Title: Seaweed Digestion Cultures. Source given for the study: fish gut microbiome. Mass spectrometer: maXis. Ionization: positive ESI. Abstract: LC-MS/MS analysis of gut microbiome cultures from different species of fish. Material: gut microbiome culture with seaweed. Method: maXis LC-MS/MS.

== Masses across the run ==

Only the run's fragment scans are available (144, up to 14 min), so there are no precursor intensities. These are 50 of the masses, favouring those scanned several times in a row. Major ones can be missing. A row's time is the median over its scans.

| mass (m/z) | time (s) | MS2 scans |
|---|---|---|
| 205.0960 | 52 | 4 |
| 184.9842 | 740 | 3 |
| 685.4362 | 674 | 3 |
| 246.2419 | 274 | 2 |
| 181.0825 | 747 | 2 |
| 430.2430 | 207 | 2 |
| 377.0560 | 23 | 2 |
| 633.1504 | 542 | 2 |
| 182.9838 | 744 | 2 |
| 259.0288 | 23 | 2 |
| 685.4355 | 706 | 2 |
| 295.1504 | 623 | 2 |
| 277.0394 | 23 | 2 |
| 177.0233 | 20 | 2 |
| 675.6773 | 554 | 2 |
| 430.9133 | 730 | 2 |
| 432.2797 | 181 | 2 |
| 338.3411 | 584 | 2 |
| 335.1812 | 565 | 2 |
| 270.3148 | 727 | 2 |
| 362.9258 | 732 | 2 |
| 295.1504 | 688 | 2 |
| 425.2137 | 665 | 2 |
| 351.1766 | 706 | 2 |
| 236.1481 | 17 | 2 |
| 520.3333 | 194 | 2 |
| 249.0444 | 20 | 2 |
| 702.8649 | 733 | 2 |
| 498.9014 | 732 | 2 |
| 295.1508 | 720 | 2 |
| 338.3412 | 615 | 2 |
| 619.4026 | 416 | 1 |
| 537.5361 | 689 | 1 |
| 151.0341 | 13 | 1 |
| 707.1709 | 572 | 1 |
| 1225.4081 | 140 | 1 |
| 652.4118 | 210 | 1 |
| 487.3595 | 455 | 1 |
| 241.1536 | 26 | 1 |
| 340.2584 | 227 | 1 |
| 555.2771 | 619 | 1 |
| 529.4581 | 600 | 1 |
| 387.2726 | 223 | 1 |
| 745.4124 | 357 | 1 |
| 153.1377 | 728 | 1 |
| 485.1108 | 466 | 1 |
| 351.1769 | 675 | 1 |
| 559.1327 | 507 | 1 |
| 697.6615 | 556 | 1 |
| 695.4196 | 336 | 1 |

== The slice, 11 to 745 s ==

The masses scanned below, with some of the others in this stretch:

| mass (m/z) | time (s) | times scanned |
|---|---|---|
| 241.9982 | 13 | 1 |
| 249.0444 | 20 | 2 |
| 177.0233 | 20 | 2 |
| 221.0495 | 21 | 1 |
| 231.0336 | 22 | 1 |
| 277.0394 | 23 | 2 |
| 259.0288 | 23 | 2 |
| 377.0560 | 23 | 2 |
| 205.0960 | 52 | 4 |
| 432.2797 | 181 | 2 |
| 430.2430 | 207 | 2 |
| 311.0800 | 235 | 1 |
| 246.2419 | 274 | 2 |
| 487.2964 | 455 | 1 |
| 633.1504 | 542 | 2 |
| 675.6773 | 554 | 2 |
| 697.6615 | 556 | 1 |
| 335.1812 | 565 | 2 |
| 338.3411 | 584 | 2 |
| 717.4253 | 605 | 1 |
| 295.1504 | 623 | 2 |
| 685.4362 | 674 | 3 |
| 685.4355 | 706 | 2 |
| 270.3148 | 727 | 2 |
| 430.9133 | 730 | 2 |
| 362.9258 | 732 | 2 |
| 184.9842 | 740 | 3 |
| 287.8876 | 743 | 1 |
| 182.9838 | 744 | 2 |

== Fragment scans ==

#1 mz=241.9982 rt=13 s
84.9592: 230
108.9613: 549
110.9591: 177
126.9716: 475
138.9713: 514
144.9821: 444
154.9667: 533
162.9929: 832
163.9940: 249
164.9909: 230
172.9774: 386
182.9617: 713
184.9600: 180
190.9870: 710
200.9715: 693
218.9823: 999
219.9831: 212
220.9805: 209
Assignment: Reads as inorganic or metal-containing ion.

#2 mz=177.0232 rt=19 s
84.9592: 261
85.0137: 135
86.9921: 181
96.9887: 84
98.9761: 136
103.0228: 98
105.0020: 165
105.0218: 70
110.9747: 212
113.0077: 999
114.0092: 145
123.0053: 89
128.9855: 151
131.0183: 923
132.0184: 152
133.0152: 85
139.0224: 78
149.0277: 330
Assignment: Mass differences fit CO to 149.0277, C6H6 to 98.9761. Formula: undetermined. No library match.

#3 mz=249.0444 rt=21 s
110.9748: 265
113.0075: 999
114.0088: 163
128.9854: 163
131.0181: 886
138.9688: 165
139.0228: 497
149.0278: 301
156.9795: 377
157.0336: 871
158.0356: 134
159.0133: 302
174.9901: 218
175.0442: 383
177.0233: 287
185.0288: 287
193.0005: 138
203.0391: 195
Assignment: Mass differences fit CH2O2 to 203.0391, C2H2O3 to 175.0442. Formula: undetermined. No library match.

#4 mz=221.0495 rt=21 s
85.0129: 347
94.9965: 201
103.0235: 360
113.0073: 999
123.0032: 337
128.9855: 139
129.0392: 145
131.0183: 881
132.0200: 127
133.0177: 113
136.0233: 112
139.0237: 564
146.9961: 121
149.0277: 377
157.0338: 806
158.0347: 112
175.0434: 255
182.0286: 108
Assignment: Mass differences fit CH2O2 to 175.0434, CH2O2 + H2O to 157.0338. Formula: undetermined. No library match.

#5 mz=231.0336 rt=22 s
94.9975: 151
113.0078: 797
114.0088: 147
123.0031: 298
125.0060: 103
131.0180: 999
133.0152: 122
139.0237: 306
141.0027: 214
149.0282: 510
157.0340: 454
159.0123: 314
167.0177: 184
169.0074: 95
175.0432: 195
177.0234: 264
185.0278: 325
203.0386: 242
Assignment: Mass differences fit CO to 203.0386, CH2O2 to 185.0278, CH2O2 + H2O to 167.0177. Formula: undetermined. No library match.

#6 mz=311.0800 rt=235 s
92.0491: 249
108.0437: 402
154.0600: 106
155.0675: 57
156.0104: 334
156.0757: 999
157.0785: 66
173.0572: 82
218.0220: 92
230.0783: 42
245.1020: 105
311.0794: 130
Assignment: Likely Sulfadimethoxine, COc1cc(NS(=O)(=O)c2ccc(N)cc2)nc(OC)n1 (C12H14N4O4S, [M+H]+). Likely class: Benzene and substituted derivatives.
Candidates for C12H14N4O4S [M+H]+, with the chance of each: Sulfadimethoxine, COc1cc(NS(=O)(=O)c2ccc(N)cc2)nc(OC)n1, p=79%; sulphamoprine, COc1cc(OC)nc(NS(=O)(=O)c2ccc(N)cc2)n1, p=9%; Sulfadoxine, COc1ncnc(NS(=O)(=O)c2ccc(N)cc2)c1OC, p=5%; other, p=7%

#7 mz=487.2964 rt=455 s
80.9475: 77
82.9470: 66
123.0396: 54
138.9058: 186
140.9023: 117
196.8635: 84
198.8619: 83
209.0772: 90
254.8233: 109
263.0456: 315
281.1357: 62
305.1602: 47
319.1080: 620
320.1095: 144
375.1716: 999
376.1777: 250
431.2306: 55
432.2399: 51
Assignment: Tentatively CC(C)(C)c1cc2c(c(C(C)(C)C)c1)OP(=O)(O)Oc1c(cc(C(C)(C)C)cc1C(C)(C)C)C2 (C29H43O4P, [M+H]+). This scan alone may not settle the call.
Candidates for C29H43O4P [M+H]+, with the chance of each: CC(C)(C)c1cc2c(c(C(C)(C)C)c1)OP(=O)(O)Oc1c(cc(C(C)(C)C)cc1C(C)(C)C)C2, p=53%; other, p=47%

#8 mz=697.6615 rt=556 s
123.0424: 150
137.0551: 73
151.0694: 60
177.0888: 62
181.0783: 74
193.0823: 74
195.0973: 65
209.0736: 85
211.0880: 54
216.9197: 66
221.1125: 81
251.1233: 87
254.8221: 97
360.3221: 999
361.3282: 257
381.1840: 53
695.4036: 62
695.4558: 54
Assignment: Tentative composition C44H86N2NaO2+. This ion alone may not settle the call.

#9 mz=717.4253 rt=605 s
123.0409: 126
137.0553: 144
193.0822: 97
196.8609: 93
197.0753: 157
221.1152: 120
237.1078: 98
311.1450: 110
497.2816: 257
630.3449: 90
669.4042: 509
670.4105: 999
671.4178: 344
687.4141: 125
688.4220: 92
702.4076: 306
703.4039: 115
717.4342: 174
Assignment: Mass differences fit CH2O to 687.4141, CH2O2 to 671.4178. Formula: undetermined. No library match.

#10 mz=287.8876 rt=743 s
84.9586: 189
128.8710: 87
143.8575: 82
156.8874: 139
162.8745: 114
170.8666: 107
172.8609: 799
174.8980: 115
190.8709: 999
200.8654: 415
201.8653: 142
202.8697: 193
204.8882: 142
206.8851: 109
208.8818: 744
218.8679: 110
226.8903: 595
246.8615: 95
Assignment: Reads as inorganic or metal-containing ion.

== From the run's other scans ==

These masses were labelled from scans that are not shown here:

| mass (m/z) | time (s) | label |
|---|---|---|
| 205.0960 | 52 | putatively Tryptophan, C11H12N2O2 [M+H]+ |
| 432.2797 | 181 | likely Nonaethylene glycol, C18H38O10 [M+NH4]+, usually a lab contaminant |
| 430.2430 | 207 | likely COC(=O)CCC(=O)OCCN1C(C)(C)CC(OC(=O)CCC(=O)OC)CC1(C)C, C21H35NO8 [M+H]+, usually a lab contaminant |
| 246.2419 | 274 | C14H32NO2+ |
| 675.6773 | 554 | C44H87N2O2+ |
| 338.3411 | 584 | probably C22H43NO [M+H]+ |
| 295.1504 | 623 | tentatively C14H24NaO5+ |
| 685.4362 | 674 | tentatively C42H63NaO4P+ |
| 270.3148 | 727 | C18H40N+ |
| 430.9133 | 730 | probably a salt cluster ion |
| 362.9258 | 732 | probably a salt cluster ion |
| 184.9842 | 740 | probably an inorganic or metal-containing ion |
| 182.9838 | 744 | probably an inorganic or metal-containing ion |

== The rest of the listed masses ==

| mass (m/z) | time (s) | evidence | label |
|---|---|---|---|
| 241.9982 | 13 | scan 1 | probably an inorganic or metal-containing ion |
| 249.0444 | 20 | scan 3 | unassigned |
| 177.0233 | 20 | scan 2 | unassigned |
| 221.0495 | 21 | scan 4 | unassigned |
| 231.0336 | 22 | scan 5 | unassigned |
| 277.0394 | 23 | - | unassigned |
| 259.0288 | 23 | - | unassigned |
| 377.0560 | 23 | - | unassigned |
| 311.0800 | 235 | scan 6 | likely Sulfadimethoxine, C12H14N4O4S [M+H]+, often an added standard |
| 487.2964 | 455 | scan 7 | tentatively CC(C)(C)c1cc2c(c(C(C)(C)C)c1)OP(=O)(O)Oc1c(cc(C(C)(C)C)cc1C(C)(C)C)C2, C29H43O4P [M+H]+, usually a lab contaminant |
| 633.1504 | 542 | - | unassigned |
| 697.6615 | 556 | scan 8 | tentatively C44H86N2NaO2+ |
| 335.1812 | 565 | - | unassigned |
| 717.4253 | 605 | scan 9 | unassigned |
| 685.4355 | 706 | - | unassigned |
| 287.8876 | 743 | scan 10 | probably an inorganic or metal-containing ion |